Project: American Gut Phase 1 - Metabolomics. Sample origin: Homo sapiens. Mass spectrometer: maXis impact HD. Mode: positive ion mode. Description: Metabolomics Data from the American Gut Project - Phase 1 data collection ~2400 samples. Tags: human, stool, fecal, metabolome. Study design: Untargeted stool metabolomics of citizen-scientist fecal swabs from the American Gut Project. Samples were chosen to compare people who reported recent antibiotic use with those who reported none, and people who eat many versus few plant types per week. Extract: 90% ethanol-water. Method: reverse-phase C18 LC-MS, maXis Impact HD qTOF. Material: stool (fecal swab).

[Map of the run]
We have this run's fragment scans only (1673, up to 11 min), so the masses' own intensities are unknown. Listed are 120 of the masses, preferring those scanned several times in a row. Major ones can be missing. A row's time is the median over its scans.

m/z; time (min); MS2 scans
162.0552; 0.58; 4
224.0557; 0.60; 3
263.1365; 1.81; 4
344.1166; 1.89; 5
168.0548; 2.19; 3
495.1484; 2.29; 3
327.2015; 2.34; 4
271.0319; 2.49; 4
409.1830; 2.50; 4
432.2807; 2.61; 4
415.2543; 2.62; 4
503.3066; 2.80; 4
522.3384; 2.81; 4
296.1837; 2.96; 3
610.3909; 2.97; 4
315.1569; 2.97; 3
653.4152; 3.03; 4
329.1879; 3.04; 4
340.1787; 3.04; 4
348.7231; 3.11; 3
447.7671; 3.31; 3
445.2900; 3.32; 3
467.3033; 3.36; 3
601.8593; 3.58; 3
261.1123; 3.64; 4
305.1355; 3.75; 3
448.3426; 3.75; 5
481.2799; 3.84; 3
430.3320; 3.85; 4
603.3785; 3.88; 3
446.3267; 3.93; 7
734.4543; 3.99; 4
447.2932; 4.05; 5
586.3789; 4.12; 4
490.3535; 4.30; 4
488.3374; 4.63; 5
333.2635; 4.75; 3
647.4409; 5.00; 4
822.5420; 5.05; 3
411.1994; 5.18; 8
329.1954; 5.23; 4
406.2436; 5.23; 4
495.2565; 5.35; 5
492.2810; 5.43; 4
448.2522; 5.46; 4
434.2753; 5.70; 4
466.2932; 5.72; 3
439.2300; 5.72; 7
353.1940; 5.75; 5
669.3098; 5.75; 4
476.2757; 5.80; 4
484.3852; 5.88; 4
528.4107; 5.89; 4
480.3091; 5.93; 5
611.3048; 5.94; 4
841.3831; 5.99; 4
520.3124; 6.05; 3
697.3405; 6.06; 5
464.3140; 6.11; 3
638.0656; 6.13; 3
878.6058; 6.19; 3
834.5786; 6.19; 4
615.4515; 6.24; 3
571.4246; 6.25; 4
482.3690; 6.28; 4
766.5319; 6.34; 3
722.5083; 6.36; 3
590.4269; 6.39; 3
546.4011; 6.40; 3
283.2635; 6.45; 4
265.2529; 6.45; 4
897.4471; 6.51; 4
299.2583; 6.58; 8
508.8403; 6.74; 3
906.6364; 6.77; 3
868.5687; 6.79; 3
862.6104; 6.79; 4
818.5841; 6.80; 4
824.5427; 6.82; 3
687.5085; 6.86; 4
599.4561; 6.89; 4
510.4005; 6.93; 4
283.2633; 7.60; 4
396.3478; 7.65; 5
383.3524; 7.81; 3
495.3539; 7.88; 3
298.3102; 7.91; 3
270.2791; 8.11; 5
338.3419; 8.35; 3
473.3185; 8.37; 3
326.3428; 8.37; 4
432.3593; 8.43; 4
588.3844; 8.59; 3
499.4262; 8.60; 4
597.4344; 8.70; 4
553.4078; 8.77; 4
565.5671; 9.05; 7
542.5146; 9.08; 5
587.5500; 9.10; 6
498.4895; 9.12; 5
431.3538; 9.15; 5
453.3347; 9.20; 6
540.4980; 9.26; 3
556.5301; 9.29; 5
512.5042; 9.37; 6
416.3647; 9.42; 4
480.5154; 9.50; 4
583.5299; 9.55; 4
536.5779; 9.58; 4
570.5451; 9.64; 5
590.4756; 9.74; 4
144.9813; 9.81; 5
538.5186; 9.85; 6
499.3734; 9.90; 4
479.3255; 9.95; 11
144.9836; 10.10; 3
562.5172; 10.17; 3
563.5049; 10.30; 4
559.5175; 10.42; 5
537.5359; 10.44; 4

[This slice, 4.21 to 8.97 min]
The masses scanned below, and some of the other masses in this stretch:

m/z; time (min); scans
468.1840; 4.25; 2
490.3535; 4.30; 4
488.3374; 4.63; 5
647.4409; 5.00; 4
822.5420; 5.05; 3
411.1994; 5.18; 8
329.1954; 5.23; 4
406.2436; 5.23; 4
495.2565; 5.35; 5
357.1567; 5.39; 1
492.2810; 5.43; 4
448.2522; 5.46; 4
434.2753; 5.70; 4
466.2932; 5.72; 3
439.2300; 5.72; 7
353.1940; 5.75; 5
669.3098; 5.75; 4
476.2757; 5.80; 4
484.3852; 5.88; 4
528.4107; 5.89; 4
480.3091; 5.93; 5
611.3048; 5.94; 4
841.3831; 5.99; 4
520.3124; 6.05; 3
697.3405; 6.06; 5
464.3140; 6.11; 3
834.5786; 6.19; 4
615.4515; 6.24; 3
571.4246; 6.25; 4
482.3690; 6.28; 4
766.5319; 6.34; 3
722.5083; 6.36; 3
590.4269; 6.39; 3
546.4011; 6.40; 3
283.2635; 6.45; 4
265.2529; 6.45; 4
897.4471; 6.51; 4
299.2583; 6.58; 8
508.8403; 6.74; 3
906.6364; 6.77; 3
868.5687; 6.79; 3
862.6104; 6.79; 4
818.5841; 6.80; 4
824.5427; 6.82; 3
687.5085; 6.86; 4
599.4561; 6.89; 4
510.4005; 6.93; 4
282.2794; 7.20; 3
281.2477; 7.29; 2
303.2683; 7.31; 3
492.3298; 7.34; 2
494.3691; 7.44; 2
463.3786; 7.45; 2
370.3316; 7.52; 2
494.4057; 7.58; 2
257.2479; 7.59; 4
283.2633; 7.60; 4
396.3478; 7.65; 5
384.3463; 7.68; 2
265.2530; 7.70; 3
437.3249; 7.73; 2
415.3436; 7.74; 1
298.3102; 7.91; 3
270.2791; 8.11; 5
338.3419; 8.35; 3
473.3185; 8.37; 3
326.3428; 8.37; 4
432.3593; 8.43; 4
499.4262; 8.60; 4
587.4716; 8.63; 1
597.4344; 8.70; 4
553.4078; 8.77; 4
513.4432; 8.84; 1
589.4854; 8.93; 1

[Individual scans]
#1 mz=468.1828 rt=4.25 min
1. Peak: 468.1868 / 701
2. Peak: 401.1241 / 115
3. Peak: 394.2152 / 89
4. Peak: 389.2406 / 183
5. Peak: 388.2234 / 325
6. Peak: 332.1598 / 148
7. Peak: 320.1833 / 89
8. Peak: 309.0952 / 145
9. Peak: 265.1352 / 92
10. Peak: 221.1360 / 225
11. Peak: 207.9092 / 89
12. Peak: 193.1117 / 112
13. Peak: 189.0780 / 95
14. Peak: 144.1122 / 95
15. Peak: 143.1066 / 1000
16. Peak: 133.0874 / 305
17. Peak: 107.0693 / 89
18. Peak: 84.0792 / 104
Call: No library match. Formula: undetermined. Neutral losses: SO3 to 388.2234. Low-mass fragments fit 143.1066 C8H15O2+, 107.0693 C4H11O3+.

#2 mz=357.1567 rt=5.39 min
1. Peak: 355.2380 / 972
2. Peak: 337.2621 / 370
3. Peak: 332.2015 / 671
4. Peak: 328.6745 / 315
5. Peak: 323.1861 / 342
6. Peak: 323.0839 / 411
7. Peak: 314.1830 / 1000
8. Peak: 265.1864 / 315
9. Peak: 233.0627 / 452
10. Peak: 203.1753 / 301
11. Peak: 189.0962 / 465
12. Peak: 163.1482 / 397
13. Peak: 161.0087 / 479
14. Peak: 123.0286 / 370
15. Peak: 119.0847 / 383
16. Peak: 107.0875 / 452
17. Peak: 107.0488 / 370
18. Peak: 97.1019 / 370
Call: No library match. Formula: undetermined. Low-mass fragments fit 163.1482 C12H19+, 119.0847 C9H11+, 97.1019 C7H13+.

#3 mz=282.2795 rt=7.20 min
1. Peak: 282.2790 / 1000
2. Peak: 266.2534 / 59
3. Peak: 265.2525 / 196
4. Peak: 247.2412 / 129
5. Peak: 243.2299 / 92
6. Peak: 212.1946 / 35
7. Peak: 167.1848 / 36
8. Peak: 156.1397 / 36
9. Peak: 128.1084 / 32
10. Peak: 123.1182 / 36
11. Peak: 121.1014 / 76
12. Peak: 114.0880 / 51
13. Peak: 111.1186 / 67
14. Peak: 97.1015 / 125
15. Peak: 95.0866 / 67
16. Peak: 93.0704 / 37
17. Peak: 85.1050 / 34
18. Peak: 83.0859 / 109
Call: Composition C18H36NO+; not identified further.

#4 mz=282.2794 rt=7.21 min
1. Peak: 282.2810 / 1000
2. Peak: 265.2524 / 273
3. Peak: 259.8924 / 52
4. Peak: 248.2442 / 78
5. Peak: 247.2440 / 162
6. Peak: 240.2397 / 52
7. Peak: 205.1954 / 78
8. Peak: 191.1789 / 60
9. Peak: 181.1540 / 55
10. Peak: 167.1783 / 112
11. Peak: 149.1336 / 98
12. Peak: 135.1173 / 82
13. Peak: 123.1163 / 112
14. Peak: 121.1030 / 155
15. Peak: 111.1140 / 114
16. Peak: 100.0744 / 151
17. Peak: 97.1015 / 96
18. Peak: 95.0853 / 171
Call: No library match. Formula: undetermined. Neutral losses: NH3 to 265.2524. Low-mass fragments fit 167.1783 C12H23+, 123.1163 C9H15+, 97.1015 C7H13+, 95.0853 C7H11+.

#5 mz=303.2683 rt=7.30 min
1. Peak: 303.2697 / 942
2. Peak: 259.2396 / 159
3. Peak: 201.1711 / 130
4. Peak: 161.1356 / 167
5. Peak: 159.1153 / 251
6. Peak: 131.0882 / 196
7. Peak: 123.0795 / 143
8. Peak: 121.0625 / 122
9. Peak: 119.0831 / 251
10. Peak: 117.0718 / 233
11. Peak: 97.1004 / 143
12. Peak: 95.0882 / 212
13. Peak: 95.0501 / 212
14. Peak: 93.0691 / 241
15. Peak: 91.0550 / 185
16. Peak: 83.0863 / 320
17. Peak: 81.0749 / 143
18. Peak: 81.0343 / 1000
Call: Tentative composition C21H35O+.

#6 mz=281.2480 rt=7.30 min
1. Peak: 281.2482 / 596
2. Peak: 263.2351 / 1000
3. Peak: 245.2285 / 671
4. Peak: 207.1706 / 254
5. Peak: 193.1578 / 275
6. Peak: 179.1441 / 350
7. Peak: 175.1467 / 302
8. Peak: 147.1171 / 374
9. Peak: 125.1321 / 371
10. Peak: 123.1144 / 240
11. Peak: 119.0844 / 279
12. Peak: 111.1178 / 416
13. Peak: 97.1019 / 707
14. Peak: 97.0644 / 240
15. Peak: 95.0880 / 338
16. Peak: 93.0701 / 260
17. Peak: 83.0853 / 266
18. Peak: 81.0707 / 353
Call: Ion C18H33O2+, likely [M+H]+ of C18H32O2; structure open. Estimated probability 0.81. Class: Fatty Acyls.
Peak assignments: 81.0707 C6H9+; 83.0853 C6H11+; 93.0701 C7H9+; 97.0644 C6H9O+; 97.1019 C7H13+; 119.0844 C9H11+; 125.1321 C9H17+; 147.1171 C11H15+; 193.1578 C13H21O+ (loss of C5H12O); 263.2351 C18H31O+ (loss of H2O); 281.2482 C18H33O2+ (precursor)

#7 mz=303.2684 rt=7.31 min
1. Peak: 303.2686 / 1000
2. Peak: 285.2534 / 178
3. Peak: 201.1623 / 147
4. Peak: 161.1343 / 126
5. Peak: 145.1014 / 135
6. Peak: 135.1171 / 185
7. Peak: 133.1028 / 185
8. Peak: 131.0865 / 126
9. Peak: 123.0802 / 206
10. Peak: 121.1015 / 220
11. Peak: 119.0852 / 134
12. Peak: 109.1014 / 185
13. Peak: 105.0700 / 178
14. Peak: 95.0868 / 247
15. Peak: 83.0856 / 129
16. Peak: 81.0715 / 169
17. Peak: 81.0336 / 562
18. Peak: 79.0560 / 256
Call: Composition C21H35O+; not identified further. A better scan would help confirm this. Estimated probability 0.97.
Peak assignments: 81.0336 C5H5O+; 83.0856 C6H11+; 105.0700 C8H9+; 109.1014 C8H13+; 119.0852 C9H11+; 121.1015 C9H13+; 123.0802 C8H11O+; 135.1171 C10H15+; 145.1014 C11H13+; 201.1623 C15H21+; 303.2686 C21H35O+ (precursor)
Candidates for C21H34O [M+H]+, with the chance of each: CCC1CCC2C3CCC4=CCCCC4(C)C3C(O)CC12C, p=13%; CC12CCC(O)CC1=CCC1C2CCC2(C)C1CCC2(C)C, p=8%; CCC1CCC2C3CCC4CC(=O)CCC4(C)C3CCC12C, p=5%; other, p=74%

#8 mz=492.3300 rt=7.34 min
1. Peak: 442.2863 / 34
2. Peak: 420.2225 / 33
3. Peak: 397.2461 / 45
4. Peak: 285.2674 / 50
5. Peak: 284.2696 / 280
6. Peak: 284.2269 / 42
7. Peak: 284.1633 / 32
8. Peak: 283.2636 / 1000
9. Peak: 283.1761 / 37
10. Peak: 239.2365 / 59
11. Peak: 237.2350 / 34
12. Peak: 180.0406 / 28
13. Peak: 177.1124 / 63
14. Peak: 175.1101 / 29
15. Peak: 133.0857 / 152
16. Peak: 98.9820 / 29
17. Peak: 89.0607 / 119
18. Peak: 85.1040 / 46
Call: Tentative composition C28H46NO6+. A better scan would help confirm this. Estimated probability 0.83.
Peak assignments: 239.2365 C16H31O+; 283.2636 C18H35O2+

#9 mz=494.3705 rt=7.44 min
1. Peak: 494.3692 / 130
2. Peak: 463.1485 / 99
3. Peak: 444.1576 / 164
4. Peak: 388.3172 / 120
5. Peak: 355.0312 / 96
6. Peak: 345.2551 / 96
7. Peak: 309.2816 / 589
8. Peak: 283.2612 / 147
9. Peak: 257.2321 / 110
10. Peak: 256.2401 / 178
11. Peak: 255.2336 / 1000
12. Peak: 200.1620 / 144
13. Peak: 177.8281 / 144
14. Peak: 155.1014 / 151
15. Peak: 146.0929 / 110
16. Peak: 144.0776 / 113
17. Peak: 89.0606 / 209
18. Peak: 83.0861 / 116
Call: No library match. Formula: undetermined. Low-mass fragments fit 83.0861 C6H11+.

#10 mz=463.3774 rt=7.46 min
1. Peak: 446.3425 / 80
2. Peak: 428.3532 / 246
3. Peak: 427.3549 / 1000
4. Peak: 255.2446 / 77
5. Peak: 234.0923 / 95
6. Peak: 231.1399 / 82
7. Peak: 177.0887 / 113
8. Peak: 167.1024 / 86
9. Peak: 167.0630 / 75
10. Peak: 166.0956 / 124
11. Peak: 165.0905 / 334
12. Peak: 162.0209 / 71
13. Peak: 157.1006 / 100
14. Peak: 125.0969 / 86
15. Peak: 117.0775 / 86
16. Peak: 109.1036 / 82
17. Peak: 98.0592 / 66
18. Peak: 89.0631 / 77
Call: Tentative composition C29H51O4+. Estimated probability 0.83.
Peak assignments: 157.1006 C12H13+; 165.0905 C10H13O2+; 427.3549 C29H47O2+ (loss of 2 H2O)

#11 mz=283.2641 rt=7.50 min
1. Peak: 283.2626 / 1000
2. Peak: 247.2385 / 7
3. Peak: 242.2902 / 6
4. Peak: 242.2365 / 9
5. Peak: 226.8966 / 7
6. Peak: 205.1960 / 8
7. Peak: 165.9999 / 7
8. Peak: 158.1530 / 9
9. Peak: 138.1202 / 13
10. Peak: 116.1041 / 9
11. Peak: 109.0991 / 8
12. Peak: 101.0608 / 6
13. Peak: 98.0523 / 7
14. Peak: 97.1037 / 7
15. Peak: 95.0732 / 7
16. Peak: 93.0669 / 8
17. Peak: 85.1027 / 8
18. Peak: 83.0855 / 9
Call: Tentative composition C18H35O2+. A better scan would help confirm this.

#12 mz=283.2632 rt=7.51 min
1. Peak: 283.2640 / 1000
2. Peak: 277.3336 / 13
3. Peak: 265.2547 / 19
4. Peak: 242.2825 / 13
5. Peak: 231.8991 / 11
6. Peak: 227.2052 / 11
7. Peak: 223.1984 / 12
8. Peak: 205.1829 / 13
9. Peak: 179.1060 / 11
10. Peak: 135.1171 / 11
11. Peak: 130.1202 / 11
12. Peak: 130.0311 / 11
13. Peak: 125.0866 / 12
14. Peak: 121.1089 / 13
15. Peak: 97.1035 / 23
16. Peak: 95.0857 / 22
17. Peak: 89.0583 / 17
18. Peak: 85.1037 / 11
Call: Ion C18H35O2+, likely [M+H]+ of C18H34O2; structure open.

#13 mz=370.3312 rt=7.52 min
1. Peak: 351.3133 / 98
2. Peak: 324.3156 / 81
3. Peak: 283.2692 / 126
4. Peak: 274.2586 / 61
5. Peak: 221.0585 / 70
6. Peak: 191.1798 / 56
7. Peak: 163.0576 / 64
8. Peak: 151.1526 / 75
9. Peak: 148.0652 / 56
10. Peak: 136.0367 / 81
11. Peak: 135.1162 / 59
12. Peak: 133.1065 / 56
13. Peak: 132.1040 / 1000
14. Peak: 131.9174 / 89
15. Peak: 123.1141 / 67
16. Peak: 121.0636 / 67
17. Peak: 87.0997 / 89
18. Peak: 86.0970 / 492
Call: Composition C22H44NO3+; not identified further. Some main peaks are unassigned, so the spectrum may be mixed.

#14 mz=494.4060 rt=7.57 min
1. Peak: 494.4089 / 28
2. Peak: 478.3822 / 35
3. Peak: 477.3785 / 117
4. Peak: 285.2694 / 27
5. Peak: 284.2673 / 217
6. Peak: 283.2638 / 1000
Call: Composition C26H56NO7+; not identified further. Some main peaks are unassigned, so the spectrum may be mixed.

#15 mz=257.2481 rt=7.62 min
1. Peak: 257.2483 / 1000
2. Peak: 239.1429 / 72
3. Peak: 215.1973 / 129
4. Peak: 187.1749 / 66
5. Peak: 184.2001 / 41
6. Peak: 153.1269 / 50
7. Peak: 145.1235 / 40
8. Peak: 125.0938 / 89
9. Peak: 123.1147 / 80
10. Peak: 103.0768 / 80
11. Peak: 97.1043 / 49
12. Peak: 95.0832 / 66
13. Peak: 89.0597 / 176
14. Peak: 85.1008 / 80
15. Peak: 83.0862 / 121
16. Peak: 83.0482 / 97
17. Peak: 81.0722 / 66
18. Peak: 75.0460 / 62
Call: Ion C16H33O2+, likely [M+H]+ of C16H32O2; structure open.

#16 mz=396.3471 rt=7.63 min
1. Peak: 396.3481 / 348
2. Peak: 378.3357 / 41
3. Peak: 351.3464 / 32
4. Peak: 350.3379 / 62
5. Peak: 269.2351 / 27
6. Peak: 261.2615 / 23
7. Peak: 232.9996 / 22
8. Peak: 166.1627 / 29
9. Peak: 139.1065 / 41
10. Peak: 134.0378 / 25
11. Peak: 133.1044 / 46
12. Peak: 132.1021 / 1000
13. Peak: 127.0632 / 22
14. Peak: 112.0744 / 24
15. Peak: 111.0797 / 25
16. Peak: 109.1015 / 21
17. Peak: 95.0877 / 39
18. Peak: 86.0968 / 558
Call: Ion C24H46NO3+, likely [M+H]+ of C24H45NO3; structure open. Estimated probability 0.96. Class: Carboxylic acids and derivatives.
Peak assignments: 86.0968 C5H12N+; 132.1021 C6H14NO2+; 378.3357 C24H44NO2+ (loss of H2O); 396.3481 C24H46NO3+ (precursor)

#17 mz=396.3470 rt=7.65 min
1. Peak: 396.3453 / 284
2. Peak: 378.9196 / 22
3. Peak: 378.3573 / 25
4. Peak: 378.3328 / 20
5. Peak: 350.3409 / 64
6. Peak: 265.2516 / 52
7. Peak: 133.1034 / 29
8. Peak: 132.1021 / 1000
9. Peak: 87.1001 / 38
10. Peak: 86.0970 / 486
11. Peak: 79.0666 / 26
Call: Ion C24H46NO3+, likely [M+H]+ of C24H45NO3; structure open. Estimated probability 0.97. Class: Carboxylic acids and derivatives.
Peak assignments: 86.0970 C5H12N+; 132.1021 C6H14NO2+; 265.2516 C18H33O+; 350.3409 C23H44NO+ (loss of CH2O2); 396.3453 C24H46NO3+ (precursor)

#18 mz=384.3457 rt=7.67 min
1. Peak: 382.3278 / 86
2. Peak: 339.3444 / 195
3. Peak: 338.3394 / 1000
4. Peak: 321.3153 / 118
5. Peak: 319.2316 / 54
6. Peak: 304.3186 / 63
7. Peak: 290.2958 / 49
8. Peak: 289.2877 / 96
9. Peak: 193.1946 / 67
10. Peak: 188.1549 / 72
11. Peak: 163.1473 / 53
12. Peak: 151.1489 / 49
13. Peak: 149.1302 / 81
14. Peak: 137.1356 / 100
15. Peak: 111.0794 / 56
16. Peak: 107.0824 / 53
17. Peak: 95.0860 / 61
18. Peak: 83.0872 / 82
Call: Tentative composition C23H46NO3+. Estimated probability 0.81.
Peak assignments: 95.0860 C7H11+; 111.0794 C7H11O+; 163.1473 C12H19+; 193.1946 C14H25+; 289.2877 C21H37+; 321.3153 C22H41O+ (loss of CH5NO2); 338.3394 C22H44NO+ (loss of CH2O2)

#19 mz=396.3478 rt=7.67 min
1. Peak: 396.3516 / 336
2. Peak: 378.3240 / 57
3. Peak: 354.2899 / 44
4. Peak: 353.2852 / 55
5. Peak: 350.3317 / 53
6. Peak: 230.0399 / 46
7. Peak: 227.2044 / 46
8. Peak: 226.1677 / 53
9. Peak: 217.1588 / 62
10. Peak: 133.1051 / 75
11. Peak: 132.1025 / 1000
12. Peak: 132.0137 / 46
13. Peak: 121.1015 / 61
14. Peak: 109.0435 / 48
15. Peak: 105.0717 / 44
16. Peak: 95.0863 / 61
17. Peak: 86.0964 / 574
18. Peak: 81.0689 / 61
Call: Tentatively the lipid FA 18:1 amide of leucine (C24H45NO3, [M+H]+). A better scan would help confirm this. Estimated probability 0.54.
Peak assignments: 81.0689 C6H9+; 86.0964 C5H12N+; 95.0863 C7H11+; 121.1015 C9H13+; 132.1025 C6H14NO2+; 217.1588 C15H21O+

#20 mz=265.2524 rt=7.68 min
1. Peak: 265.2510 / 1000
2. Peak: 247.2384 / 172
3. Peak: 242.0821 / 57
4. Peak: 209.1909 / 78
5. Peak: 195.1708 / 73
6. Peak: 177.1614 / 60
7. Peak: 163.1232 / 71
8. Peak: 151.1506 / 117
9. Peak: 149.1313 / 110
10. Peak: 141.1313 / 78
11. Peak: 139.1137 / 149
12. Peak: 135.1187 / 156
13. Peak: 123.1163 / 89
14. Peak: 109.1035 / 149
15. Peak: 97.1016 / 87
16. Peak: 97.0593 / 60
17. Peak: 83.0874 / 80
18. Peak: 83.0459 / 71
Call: Composition C18H33O+; not identified further.

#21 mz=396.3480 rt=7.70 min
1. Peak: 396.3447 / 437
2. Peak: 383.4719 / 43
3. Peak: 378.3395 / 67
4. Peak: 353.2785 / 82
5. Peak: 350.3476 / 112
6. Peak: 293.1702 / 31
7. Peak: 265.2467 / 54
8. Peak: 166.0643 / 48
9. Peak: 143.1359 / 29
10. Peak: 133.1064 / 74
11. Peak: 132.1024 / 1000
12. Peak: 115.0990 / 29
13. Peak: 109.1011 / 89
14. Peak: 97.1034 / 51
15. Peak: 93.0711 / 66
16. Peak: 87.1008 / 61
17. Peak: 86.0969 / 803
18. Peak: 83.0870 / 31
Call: Tentatively the lipid FA 18:1 amide of leucine (C24H45NO3, [M+H]+). A better scan would help confirm this. Estimated probability 0.54.
Peak assignments: 86.0969 C5H12N+; 109.1011 C8H13+; 132.1024 C6H14NO2+; 396.3447 C24H46NO3+ (precursor)

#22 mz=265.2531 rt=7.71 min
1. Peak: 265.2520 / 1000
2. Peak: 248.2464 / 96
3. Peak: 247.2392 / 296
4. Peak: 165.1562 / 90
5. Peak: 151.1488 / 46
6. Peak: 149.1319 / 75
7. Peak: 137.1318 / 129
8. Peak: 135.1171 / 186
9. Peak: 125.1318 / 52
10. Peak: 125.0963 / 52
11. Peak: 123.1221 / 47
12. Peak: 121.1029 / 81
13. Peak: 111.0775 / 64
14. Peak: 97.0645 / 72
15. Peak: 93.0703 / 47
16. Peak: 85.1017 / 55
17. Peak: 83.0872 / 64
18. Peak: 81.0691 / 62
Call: Composition C18H33O+; not identified further.

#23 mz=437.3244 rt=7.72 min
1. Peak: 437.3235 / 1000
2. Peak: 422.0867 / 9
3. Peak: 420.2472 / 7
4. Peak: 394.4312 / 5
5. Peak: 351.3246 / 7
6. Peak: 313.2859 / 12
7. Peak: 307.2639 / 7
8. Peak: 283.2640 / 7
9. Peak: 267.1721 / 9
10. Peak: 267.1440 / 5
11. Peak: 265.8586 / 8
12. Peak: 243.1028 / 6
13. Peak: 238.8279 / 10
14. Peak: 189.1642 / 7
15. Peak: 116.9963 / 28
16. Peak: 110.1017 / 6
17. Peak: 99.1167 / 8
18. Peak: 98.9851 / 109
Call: Tentative composition C24H46NaO5+. This ion alone may not settle the call.

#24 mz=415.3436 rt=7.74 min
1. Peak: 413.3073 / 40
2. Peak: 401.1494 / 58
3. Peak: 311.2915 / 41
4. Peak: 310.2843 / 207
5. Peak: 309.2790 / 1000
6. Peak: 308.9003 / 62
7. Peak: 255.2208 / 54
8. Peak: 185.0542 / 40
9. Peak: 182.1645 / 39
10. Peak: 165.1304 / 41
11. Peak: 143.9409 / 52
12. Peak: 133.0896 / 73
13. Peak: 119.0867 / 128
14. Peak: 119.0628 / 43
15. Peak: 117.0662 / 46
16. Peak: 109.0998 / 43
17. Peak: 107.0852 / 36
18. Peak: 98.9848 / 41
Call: [M+H]+ of C24H46O5; a weak lead is 2-[2-(2-hydroxyethoxy)ethoxy]ethyl (Z)-octadec-9-enoate, CCCCCCCCC=CCCCCCCCC(=O)OCCOCCOCCO or something close to it. Estimated probability 0.55. Class: Fatty Acyls. A better scan would help confirm this.
Peak assignments: 309.2790 C20H37O2+

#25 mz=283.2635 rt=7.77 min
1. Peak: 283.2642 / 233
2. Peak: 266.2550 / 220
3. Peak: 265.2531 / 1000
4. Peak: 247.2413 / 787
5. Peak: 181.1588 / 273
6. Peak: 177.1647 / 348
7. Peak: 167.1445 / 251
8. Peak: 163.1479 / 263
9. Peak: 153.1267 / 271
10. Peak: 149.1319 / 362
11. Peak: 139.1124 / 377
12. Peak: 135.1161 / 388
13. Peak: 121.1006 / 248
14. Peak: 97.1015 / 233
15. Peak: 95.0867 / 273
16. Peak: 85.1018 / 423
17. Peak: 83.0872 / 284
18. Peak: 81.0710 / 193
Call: Ion C18H35O2+, likely [M+H]+ of C18H34O2; structure open. Estimated probability 0.79.
Peak assignments: 85.1018 C6H13+; 97.1015 C7H13+; 121.1006 C9H13+; 135.1161 C10H15+; 139.1124 C9H15O+; 149.1319 C11H17+; 153.1267 C10H17O+; 181.1588 C12H21O+; 247.2413 C18H31+ (loss of 2 H2O); 265.2531 C18H33O+ (loss of H2O); 283.2642 C18H35O2+ (precursor)

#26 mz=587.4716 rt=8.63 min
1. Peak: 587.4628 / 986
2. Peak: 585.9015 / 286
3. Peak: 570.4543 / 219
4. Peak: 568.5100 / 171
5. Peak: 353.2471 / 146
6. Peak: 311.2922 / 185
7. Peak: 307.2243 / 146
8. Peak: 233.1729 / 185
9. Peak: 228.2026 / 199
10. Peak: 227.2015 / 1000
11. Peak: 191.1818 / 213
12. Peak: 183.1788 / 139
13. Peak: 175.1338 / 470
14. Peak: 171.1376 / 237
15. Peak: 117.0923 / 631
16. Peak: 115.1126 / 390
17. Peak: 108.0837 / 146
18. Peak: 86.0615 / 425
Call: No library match. Formula: undetermined.

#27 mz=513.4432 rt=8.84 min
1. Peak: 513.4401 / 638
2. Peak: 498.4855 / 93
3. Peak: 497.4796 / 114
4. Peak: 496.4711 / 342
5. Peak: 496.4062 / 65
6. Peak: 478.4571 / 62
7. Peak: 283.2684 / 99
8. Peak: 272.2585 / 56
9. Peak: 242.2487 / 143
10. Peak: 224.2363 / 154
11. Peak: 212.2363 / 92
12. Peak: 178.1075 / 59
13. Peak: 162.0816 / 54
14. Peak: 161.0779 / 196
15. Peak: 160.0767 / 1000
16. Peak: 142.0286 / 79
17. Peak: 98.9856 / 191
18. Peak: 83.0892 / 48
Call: Tentative composition C33H57N2O2+.

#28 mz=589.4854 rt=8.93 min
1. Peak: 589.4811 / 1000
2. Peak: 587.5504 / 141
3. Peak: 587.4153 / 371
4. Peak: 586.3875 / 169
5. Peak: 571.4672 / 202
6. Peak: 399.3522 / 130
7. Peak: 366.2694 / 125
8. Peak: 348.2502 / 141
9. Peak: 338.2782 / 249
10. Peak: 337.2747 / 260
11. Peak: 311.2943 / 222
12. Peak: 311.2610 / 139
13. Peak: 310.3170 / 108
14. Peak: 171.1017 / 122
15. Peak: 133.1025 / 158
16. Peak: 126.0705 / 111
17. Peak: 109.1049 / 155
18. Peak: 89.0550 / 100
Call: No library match. Formula: undetermined. Low-mass fragments fit 171.1017 C9H15O3+.

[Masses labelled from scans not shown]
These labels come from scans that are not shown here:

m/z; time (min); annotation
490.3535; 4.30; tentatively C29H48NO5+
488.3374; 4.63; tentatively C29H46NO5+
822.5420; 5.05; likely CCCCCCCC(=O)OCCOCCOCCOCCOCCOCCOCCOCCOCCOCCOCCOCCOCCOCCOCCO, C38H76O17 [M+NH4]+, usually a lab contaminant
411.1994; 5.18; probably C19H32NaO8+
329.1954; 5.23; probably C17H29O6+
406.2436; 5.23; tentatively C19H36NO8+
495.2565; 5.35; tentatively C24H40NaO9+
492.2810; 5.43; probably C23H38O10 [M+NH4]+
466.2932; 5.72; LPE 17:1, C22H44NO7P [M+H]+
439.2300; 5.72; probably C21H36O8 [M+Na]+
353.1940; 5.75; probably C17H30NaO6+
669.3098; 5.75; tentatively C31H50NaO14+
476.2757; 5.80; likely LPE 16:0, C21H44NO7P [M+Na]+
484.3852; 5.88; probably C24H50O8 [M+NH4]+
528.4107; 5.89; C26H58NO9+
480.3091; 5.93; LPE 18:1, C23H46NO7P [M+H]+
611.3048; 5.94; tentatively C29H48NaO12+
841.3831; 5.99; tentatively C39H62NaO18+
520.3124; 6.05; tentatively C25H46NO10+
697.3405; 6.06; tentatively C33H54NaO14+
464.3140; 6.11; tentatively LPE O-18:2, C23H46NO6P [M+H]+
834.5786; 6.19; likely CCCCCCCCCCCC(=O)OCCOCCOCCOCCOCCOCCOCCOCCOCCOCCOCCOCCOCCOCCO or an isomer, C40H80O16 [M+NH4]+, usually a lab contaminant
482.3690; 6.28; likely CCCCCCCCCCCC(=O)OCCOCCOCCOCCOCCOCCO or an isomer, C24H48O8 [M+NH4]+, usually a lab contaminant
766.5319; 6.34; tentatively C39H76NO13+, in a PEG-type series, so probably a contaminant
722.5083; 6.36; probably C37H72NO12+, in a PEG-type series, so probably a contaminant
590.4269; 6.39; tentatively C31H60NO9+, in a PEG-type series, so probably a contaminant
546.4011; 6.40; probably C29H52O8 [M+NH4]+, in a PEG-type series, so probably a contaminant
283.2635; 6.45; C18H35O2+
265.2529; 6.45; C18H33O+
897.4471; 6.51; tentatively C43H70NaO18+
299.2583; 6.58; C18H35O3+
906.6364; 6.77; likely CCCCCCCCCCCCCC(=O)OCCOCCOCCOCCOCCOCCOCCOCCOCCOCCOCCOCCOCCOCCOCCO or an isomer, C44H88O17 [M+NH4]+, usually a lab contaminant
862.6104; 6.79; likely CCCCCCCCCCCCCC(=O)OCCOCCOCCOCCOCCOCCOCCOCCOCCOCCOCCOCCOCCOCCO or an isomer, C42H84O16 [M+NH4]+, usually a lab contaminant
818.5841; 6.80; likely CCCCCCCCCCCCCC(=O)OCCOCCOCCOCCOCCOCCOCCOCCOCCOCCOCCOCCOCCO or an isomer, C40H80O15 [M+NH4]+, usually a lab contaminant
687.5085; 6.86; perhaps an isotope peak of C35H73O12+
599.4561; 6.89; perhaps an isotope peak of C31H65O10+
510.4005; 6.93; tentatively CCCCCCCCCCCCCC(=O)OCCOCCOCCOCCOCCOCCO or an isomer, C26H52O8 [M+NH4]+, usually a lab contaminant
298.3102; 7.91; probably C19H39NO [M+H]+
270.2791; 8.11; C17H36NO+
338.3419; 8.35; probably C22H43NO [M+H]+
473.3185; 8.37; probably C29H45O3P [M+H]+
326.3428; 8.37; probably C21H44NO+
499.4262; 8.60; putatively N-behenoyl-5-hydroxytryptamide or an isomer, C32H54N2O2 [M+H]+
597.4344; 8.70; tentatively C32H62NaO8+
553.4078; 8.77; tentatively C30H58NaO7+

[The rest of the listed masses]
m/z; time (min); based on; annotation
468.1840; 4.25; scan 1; no label
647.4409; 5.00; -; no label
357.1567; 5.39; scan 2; no label
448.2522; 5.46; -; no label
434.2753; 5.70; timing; probably [M+NH4]+ of the molecule that gives 439.2300 (C21H36O8)
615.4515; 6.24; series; probably a PEG-type polymer or detergent, one of a series 44.026 Da apart in neutral mass
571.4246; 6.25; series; probably a PEG-type polymer or detergent, one of a series 44.026 Da apart in neutral mass
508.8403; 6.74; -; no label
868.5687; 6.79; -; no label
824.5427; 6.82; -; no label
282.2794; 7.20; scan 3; probably C18H36NO+
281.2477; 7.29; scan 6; probably C18H32O2 [M+H]+
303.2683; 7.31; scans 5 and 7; tentatively C21H35O+
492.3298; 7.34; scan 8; tentatively C28H46NO6+
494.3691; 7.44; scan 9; no label
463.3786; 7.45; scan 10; tentatively C29H51O4+
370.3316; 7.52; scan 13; probably C22H44NO3+ (the spectrum may be mixed)
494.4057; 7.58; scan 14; probably C26H56NO7+ (the spectrum may be mixed)
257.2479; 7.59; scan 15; probably C16H32O2 [M+H]+
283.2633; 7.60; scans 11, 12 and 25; probably C18H34O2 [M+H]+
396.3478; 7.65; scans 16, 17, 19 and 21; tentatively FA 18:1 amide of leucine, C24H45NO3 [M+H]+
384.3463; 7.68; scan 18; tentatively C23H46NO3+
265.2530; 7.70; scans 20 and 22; probably C18H33O+
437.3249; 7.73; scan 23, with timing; probably [M+Na]+ of the molecule that gives 415.3436 (C24H46O5), usually a lab contaminant
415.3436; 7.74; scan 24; tentatively 2-[2-(2-hydroxyethoxy)ethoxy]ethyl (Z)-octadec-9-enoate or an isomer, C24H46O5 [M+H]+, usually a lab contaminant
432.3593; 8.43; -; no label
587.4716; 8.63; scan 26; no label
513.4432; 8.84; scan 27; tentatively C33H57N2O2+
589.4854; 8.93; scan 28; no label

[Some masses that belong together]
- At 5.72 min, 2 masses probably come from one molecule, C21H36O8: 439.2300 [M+Na]+ and 434.2753 [M+NH4]+.
- At 7.74 min, 2 masses probably come from one molecule, tentatively 2-[2-(2-hydroxyethoxy)ethoxy]ethyl (Z)-octadec-9-enoate or an isomer (C24H46O5), usually a lab contaminant: 415.3436 [M+H]+ and 437.3249 [M+Na]+.